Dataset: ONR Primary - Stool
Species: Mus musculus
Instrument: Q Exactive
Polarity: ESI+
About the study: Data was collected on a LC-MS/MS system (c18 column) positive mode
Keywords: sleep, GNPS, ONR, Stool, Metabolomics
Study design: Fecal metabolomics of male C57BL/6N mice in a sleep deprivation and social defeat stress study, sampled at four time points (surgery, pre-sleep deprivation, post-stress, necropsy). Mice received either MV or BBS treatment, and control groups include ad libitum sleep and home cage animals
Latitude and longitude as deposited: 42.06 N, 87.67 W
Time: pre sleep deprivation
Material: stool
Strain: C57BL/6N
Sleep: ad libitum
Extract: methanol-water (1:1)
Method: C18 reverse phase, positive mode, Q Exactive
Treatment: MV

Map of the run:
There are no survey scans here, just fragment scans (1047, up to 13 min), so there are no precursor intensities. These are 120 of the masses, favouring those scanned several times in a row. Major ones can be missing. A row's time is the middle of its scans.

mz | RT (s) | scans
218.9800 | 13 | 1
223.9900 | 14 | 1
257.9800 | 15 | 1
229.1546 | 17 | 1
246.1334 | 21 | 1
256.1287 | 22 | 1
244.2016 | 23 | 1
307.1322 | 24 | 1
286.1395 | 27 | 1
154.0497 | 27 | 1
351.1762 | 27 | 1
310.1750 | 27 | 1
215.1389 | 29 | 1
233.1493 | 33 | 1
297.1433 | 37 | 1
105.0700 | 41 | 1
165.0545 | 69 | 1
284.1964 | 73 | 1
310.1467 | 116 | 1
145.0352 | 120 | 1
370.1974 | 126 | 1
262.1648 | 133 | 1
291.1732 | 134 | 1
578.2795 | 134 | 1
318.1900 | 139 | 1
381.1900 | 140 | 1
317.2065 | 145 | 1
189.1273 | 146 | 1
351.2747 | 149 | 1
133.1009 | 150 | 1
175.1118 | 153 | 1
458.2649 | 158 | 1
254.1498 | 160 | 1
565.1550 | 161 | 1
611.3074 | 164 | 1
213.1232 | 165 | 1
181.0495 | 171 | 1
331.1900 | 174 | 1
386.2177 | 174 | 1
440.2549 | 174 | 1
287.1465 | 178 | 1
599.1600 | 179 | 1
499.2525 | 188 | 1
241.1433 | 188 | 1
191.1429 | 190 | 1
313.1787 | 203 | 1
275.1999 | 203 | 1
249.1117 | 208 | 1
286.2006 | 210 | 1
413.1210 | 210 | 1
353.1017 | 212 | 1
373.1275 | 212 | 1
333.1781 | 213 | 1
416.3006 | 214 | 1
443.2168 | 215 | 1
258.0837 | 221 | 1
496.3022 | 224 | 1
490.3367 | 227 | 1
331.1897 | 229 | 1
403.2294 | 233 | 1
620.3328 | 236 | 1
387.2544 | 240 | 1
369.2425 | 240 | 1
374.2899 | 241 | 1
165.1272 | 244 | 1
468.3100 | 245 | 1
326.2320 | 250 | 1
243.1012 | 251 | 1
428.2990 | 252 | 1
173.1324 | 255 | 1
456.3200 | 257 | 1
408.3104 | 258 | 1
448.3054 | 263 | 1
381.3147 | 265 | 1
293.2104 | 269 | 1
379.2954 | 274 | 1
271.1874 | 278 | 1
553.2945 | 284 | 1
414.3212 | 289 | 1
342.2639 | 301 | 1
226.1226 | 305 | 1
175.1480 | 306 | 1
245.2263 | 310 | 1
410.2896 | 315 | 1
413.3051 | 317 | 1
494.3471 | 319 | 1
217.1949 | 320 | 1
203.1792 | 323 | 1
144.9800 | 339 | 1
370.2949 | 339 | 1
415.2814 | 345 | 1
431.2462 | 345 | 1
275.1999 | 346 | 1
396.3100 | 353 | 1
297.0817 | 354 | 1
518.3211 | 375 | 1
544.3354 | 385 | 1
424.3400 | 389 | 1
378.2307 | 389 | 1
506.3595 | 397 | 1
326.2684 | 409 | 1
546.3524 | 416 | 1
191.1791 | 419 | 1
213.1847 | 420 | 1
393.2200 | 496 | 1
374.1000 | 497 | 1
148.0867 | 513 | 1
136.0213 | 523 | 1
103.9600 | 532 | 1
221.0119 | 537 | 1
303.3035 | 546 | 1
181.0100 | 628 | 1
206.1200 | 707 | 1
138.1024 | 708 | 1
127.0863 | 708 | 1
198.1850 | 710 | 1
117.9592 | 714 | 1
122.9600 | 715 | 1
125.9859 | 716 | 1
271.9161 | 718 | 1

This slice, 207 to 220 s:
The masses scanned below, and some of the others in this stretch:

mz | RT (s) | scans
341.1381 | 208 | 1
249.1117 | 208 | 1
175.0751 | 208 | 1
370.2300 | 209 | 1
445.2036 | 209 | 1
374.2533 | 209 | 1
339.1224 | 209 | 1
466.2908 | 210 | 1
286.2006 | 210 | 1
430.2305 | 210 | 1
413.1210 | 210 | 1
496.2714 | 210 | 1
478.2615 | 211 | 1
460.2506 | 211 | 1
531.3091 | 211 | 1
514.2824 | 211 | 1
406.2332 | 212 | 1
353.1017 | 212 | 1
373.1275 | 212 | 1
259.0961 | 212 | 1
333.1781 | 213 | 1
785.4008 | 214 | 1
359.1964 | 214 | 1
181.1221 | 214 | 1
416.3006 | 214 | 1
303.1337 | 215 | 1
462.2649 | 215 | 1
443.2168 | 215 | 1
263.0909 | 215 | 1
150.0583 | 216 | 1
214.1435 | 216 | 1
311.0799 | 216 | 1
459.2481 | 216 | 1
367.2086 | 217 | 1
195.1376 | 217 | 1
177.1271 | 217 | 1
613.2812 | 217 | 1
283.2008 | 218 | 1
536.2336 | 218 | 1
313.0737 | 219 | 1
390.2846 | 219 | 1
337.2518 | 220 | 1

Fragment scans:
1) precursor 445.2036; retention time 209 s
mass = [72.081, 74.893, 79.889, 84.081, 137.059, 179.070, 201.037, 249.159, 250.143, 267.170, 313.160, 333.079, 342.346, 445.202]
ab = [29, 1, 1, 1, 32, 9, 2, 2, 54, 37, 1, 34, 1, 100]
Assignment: Ion formula C19H34NaO10+; adduct and structure open. A better scan would help confirm this.

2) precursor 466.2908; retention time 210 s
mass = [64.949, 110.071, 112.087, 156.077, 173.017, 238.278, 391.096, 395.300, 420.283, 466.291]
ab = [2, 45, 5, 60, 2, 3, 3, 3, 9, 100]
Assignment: Likely formula C24H39N3O6 ([M+H]+, ion C24H40N3O6+). (p = 0.78).
Assigned peaks: 466.291 = C24H40N3O6+ precursor; 156.077 = C6H10N3O2+; 112.087 = C5H10N3+; 110.071 = C5H8N3+

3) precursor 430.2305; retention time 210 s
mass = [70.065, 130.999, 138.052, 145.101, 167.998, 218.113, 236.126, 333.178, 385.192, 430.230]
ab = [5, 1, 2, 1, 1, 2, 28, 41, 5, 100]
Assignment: Likely formula C21H33N3O5 ([M+Na]+, ion C21H33N3NaO5+). (p = 0.98).
Assigned peaks: 430.230 = C21H33N3NaO5+ precursor; 333.178 = C16H26N2NaO4+ loss of C5H7NO; 236.126 = C11H19NNaO3+; 138.052 = C5H9NNaO2+; 70.065 = C4H8N+

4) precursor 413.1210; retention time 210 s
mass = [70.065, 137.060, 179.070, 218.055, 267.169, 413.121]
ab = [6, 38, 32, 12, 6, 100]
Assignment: By mass alone: 137.060 C8H9O2+, 70.065 C4H8N+. Often a marker: 70.065 (proline immonium); isomers are possible. No confident formula. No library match.

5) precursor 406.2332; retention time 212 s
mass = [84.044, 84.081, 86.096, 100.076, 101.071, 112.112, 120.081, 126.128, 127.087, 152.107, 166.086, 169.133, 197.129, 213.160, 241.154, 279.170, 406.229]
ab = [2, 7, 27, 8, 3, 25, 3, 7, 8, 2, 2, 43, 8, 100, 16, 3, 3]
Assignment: Likely formula C21H31N3O5 ([M+H]+, ion C21H32N3O5+). (p = 0.95).
Assigned peaks: 406.229 = C21H32N3O5+ precursor; 241.154 = C12H21N2O3+; 213.160 = C11H21N2O2+; 197.129 = C10H17N2O2+; 169.133 = C9H17N2O+; 127.087 = C6H11N2O+; 126.128 = C8H16N+; 112.112 = C7H14N+; 100.076 = C5H10NO+; 86.096 = C5H12N+; 84.081 = C5H10N+

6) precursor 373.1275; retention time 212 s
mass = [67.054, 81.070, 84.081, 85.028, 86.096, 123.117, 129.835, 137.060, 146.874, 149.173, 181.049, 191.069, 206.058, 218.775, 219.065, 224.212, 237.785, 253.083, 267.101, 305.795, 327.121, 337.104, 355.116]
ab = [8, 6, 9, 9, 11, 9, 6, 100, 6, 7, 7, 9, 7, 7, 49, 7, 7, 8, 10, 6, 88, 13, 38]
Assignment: Precursor loses H2O to 355.116, CH2O2 to 327.121. By mass alone: 137.060 C8H9O2+, 123.117 C9H15+, 86.096 C5H12N+, 85.028 C4H5O2+, 84.081 C5H10N+, 81.070 C6H9+, 67.054 C5H7+. No confident formula. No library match.

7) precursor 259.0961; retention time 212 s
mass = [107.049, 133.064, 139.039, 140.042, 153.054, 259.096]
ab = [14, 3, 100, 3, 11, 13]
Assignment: Ion formula C15H15O4+; adduct and structure open. (p = 1.00).
Assigned peaks: 259.096 = C15H15O4+ precursor; 153.054 = C8H9O3+; 139.039 = C7H7O3+; 107.049 = C7H7O+

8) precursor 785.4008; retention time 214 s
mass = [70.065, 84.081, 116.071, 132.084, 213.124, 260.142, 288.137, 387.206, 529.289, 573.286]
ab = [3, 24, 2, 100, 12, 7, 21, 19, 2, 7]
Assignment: Likely formula C38H56N8O8S ([M+H]+, ion C38H57N8O8S+). (p = 0.78).
Assigned peaks: 260.142 = C11H22N3O2S+; 132.084 = C6H14NS+; 84.081 = C5H10N+
Chance of each structure for C38H56N8O8S [M+H]+: 0.10 CSCCC(C(=O)NC(CCC(N)=O)C(=O)NC(C(=O)NC(Cc1c[nH]c2ccccc12)C(=O)N1CCCC1C(=O)N1CCCC1C(=O)O)C(C)C)N(C)C (in silico); 0.90 something else

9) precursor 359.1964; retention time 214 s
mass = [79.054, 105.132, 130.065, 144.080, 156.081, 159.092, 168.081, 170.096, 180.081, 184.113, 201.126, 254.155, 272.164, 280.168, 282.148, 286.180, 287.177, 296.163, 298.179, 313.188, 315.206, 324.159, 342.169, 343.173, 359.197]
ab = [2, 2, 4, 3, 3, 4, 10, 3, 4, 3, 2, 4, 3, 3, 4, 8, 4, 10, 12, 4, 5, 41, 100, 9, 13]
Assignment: Likely formula C20H26N2O4 ([M+H]+, ion C20H27N2O4+). (p = 0.89).
Assigned peaks: 359.197 = C20H27N2O4+ precursor; 342.169 = C20H24NO4+ loss of NH3; 324.159 = C20H22NO3+ loss of H2O + NH3; 315.206 = C19H27N2O2+ loss of CO2; 298.179 = C19H24NO2+ loss of CH3NO2; 286.180 = C18H24NO2+ loss of C2H3NO2; 282.148 = C18H20NO2+ loss of C2H7NO2; 180.081 = C13H10N+; 168.081 = C12H10N+; 130.065 = C9H8N+
Chance of each structure for C20H26N2O4 [M+H]+: 0.17 O=C(O)CCCCCCCC1NC(C(=O)O)Cc2c1[nH]c1ccccc21 (in silico); 0.83 something else

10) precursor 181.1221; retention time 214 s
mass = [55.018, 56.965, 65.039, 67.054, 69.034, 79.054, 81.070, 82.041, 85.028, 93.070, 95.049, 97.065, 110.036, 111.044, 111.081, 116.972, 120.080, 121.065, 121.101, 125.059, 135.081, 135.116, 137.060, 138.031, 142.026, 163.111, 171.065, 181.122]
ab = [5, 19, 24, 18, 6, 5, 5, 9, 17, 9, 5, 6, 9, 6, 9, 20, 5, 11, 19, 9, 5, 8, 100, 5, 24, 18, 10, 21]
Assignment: Ion formula C11H17O2+; adduct and structure open. (p = 1.00).
Assigned peaks: 181.122 = C11H17O2+ precursor; 163.111 = C11H15O+ loss of H2O; 137.060 = C8H9O2+ loss of C3H8; 135.116 = C10H15+ loss of CH2O2; 135.081 = C9H11O+ loss of C2H6O; 125.059 = C7H9O2+ loss of C4H8; 121.101 = C9H13+ loss of C2H4O2; 121.065 = C8H9O+ loss of C3H8O; 111.081 = C7H11O+ loss of C4H6O; 111.044 = C6H7O2+ loss of C5H10; 97.065 = C6H9O+ loss of C5H8O; 95.049 = C6H7O+ loss of C5H10O; 93.070 = C7H9+ loss of C4H8O2; 85.028 = C4H5O2+ loss of C7H12; 81.070 = C6H9+; 79.054 = C6H7+; 69.034 = C4H5O+; 67.054 = C5H7+; 65.039 = C5H5+; 55.018 = C3H3O+

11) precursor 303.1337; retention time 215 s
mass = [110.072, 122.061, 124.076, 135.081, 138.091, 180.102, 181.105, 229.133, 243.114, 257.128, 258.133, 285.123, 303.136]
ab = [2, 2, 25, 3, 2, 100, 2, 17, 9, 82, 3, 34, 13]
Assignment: Likely formula C16H18N2O4 ([M+H]+, ion C16H19N2O4+). (p = 0.93).
Assigned peaks: 303.136 = C16H19N2O4+ precursor; 285.123 = C16H17N2O3+ loss of H2O; 257.128 = C15H17N2O2+ loss of CH2O2; 229.133 = C14H17N2O+ loss of C2H2O3; 180.102 = C10H14NO2+; 124.076 = C7H10NO+
Chance of each structure for C16H18N2O4 [M+H]+: 0.17 C=CC1=C(C)C(=CC2=C(C)C(CCC(=O)O)C(=O)N2)NC1=O; 0.83 something else

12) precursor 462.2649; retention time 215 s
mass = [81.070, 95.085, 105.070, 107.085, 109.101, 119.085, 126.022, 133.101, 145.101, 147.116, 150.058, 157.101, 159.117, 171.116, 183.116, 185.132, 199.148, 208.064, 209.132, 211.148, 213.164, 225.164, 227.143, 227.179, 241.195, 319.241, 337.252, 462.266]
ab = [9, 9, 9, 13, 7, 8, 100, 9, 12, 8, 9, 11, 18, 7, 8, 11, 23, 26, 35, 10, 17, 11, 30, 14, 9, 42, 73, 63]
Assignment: Ion formula probably C26H40NO4S+. May be an in-source fragment. (p = 0.64).
Assigned peaks: 462.266 = C26H40NO4S+ precursor; 337.252 = C24H33O+; 319.241 = C24H31+; 241.195 = C18H25+; 227.179 = C17H23+; 227.143 = C16H19O+; 225.164 = C17H21+; 213.164 = C16H21+; 211.148 = C16H19+; 209.132 = C16H17+; 208.064 = C7H14NO4S+; 199.148 = C15H19+; 185.132 = C14H17+; 183.116 = C14H15+; 171.116 = C13H15+; 159.117 = C12H15+; 157.101 = C12H13+; 150.058 = C5H12NO2S+; 147.116 = C11H15+; 145.101 = C11H13+; 133.101 = C10H13+; 126.022 = C2H8NO3S+; 119.085 = C9H11+; 109.101 = C8H13+; 107.085 = C8H11+; 105.070 = C8H9+; 95.085 = C7H11+; 81.070 = C6H9+

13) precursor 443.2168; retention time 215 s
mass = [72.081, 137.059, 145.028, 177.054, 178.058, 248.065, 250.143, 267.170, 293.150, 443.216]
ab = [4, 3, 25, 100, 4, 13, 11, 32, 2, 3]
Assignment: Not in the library, but it fragments like Diferuloyl putrescine (COc1cc(C=CC(=O)NCCCCNC(=O)C=Cc2ccc(O)c(OC)c2)ccc1O) offset by +2.0157 = +H2. Likely C24H30N2O6, observed as [M+H]+. Probably two more hydrogens (a reduced form); the site is not known. The scaffold is a hypothesis.
Assigned peaks: 443.216 = C24H31N2O6+ precursor; 293.150 = C15H21N2O4+; 267.170 = C14H23N2O3+; 250.143 = C14H20NO3+; 177.054 = C10H9O3+; 145.028 = C9H5O2+

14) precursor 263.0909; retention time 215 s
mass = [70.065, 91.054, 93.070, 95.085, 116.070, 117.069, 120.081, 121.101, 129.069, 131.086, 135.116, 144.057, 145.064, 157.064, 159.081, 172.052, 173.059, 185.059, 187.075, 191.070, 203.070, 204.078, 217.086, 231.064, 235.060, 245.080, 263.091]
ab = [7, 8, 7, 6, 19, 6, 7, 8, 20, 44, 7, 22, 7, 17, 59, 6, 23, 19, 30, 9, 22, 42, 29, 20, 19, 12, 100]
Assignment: Precursor loses C2H4 to 235.060, CH4O to 231.064, CH2O2 to 217.086, C2H4O2 to 203.070. By mass alone: 157.064 C11H9O+, 131.086 C10H11+, 129.069 C10H9+, 121.101 C9H13+, 120.081 C8H10N+, 116.070 C5H10NO2+, 95.085 C7H11+, 93.070 C7H9+, 91.054 C7H7+, 70.065 C4H8N+. No confident formula. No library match.

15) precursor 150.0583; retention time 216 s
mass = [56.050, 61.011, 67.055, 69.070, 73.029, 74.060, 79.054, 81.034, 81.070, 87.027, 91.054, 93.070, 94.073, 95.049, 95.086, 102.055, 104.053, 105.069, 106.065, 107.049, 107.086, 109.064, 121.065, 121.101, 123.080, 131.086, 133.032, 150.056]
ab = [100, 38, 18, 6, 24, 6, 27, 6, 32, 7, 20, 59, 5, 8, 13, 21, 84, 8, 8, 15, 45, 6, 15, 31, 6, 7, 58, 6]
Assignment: Methionine, CSCCC(N)C(=O)O; C5H11NO2S, [M+H]+. No standard was run. (p = 0.97).
Assigned peaks: 133.032 = C5H9O2S+ loss of NH3; 104.053 = C4H10NS+ loss of CH2O2; 102.055 = C4H8NO2+ loss of CH4S; 87.027 = C4H7S+ loss of CH5NO2; 81.034 = C5H5O+; 74.060 = C3H8NO+ loss of C2H4OS; 73.029 = C3H5O2+ loss of C2H7NS; 69.070 = C5H9+ loss of H3NO2S; 67.055 = C5H7+; 61.011 = C2H5S+ loss of C3H7NO2; 56.050 = C3H6N+ loss of C2H6O2S
Chance of each structure for C5H11NO2S [M+H]+: 0.97 Methionine, CSCCC(N)C(=O)O; 0.03 something else

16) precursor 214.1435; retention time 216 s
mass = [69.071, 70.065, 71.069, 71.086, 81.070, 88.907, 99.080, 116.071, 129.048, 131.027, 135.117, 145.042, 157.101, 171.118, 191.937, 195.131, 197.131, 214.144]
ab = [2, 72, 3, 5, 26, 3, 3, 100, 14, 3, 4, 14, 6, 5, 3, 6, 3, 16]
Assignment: Likely formula C11H19NO3 ([M+H]+, ion C11H20NO3+). (p = 0.95).
Assigned peaks: 214.144 = C11H20NO3+ precursor; 116.071 = C5H10NO2+ loss of C6H10O; 81.070 = C6H9+; 71.086 = C5H11+; 70.065 = C4H8N+
Chance of each structure for C11H19NO3 [M+H]+: 0.11 1-(4-methylpentanoyl)pyrrolidine-2-carboxylic acid, CC(C)CCC(=O)N1CCCC1C(=O)O (in silico); 0.08 1-hexanoylpyrrolidine-2-carboxylic acid, CCCCCC(=O)N1CCCC1C(=O)O; 0.81 something else

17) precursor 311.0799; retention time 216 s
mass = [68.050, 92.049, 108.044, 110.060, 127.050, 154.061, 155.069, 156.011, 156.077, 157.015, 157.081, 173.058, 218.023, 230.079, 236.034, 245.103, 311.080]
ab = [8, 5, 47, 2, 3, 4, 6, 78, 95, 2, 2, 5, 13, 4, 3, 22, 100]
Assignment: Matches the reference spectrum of Sulfadimethoxine. Formula C12H14N4O4S, ion [M+H]+, structure COc1cc(NS(=O)(=O)c2ccc(N)cc2)nc(OC)n1. The spectrum does not separate it from Sulfadoxine (COc1ncnc(NS(=O)(=O)c2ccc(N)cc2)c1OC).
Assigned peaks: 311.080 = C12H15N4O4S+ precursor; 245.103 = C12H13N4O2+ loss of H2O2S; 218.023 = C6H8N3O4S+ loss of C6H7N; 156.077 = C6H10N3O2+; 156.011 = C6H6NO2S+; 154.061 = C6H8N3O2+; 127.050 = C5H7N2O2+; 110.060 = C6H8NO+; 108.044 = C6H6NO+; 92.049 = C6H6N+

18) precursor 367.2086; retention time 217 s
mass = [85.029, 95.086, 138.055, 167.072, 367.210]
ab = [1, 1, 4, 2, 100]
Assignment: Ion formula probably C18H32NaO6+. Another ion of the same compound would help confirm this.

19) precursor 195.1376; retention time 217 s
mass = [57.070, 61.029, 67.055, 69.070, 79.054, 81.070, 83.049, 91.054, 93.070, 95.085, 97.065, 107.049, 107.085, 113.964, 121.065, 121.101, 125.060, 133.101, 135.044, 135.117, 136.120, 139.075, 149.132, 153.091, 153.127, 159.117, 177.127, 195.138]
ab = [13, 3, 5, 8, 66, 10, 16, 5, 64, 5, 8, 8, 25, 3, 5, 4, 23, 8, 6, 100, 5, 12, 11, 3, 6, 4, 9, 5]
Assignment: Ion formula C12H19O2+; adduct and structure open. (p = 1.00).
Assigned peaks: 195.138 = C12H19O2+ precursor; 177.127 = C12H17O+ loss of H2O; 159.117 = C12H15+ loss of 2 H2O; 153.127 = C10H17O+ loss of C2H2O; 149.132 = C11H17+ loss of CH2O2; 139.075 = C8H11O2+ loss of C4H8; 135.117 = C10H15+ loss of C2H4O2; 133.101 = C10H13+ loss of C2H6O2; 125.060 = C7H9O2+ loss of C5H10; 121.065 = C8H9O+ loss of C4H10O; 107.085 = C8H11+ loss of C4H8O2; 107.049 = C7H7O+ loss of C5H12O; 97.065 = C6H9O+ loss of C6H10O; 95.085 = C7H11+; 93.070 = C7H9+; 91.054 = C7H7+; 83.049 = C5H7O+; 81.070 = C6H9+; 79.054 = C6H7+; 69.070 = C5H9+; 67.055 = C5H7+; 57.070 = C4H9+

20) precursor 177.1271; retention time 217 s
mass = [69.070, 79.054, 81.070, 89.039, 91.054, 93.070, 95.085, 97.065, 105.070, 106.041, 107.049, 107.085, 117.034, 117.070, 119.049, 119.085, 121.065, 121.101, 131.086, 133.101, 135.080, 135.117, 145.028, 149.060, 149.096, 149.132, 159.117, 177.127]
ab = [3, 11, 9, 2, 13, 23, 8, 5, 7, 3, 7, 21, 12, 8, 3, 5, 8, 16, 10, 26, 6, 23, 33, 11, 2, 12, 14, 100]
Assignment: Ion formula C12H17O+; adduct and structure open. (p = 1.00).
Assigned peaks: 177.127 = C12H17O+ precursor; 159.117 = C12H15+ loss of H2O; 149.132 = C11H17+ loss of CO; 149.096 = C10H13O+ loss of C2H4; 135.117 = C10H15+ loss of C2H2O; 135.080 = C9H11O+ loss of C3H6; 133.101 = C10H13+ loss of C2H4O; 131.086 = C10H11+ loss of C2H6O; 121.101 = C9H13+ loss of C3H4O; 121.065 = C8H9O+ loss of C4H8; 119.085 = C9H11+ loss of C3H6O; 119.049 = C8H7O+ loss of C4H10; 117.070 = C9H9+ loss of C3H8O; 107.085 = C8H11+ loss of C4H6O; 107.049 = C7H7O+ loss of C5H10; 105.070 = C8H9+ loss of C4H8O; 97.065 = C6H9O+ loss of C6H8; 95.085 = C7H11+ loss of C5H6O; 93.070 = C7H9+ loss of C5H8O; 91.054 = C7H7+ loss of C5H10O; 89.039 = C7H5+ loss of C5H12O; 81.070 = C6H9+ loss of C6H8O; 79.054 = C6H7+ loss of C6H10O; 69.070 = C5H9+

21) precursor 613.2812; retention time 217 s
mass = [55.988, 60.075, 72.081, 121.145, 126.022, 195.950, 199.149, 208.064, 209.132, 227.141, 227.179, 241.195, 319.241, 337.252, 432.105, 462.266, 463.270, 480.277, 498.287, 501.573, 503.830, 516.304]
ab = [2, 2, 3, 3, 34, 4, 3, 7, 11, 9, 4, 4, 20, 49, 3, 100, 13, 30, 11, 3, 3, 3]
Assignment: Ion formula C26H49N2O10S2+; adduct and structure open.

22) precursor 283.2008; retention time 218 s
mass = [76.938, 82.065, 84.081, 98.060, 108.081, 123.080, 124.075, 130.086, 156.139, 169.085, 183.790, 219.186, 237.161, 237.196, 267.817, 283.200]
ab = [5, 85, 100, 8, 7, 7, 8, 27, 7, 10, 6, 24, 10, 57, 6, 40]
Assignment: Ion formula C15H27N2O3+; adduct and structure open. (p = 0.96). Class: Carboxylic acids and derivatives.
Assigned peaks: 283.200 = C15H27N2O3+ precursor; 237.196 = C14H25N2O+ loss of CH2O2; 219.186 = C14H23N2+ loss of CH2O2 + H2O; 169.085 = C9H13O3+; 156.139 = C9H18NO+; 130.086 = C6H12NO2+; 124.075 = C7H10NO+; 123.080 = C8H11O+; 108.081 = C7H10N+; 98.060 = C5H8NO+; 84.081 = C5H10N+; 82.065 = C5H8N+

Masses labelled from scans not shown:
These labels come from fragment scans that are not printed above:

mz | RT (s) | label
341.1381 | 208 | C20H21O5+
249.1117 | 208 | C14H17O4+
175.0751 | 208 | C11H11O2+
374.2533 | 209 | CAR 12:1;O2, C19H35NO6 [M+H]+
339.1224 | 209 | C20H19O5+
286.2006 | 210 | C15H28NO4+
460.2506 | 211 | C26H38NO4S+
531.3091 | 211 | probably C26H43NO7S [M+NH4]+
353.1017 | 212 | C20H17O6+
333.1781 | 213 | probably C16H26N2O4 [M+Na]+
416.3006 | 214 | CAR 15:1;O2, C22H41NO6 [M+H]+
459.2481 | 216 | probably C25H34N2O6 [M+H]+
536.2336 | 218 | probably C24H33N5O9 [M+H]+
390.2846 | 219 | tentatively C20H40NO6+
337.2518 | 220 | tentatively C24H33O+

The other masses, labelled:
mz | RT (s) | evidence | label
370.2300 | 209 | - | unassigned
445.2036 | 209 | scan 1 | probably C19H34NaO10+
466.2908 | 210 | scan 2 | probably C24H39N3O6 [M+H]+
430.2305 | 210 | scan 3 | probably C21H33N3O5 [M+Na]+
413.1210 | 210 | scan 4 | unassigned
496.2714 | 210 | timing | probably [M+H-H2O]+ of the molecule that gives 531.3091 (C26H43NO7S)
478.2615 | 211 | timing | probably [M+H-2H2O]+ of the molecule that gives 531.3091 (C26H43NO7S)
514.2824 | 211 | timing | probably [M+H]+ of the molecule that gives 531.3091 (C26H43NO7S)
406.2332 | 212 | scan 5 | probably C21H31N3O5 [M+H]+
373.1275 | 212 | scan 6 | unassigned
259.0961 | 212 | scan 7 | C15H15O4+
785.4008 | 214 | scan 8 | probably C38H56N8O8S [M+H]+
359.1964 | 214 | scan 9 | probably C20H26N2O4 [M+H]+
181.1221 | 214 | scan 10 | C11H17O2+
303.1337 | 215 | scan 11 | probably C16H18N2O4 [M+H]+
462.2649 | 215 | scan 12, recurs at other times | tentatively C26H40NO4S+ (perhaps background, or a peak's tail)
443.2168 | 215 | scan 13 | probably C24H30N2O6 [M+H]+
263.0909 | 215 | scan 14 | unassigned
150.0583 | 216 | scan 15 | Methionine, C5H11NO2S [M+H]+
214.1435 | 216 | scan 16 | probably C11H19NO3 [M+H]+
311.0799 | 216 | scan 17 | putatively Sulfadimethoxine or an isomer, C12H14N4O4S [M+H]+, often an added standard
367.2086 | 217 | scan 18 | tentatively C18H32NaO6+
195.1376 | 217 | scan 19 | C12H19O2+
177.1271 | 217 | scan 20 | C12H17O+
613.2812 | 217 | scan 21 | probably C26H49N2O10S2+
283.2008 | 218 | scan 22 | C15H27N2O3+
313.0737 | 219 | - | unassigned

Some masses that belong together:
- At 211 s, 4 masses probably come from one molecule, C26H43NO7S: 531.3091 [M+NH4]+, 514.2824 [M+H]+, 496.2714 [M+H-H2O]+ and 478.2615 [M+H-2H2O]+.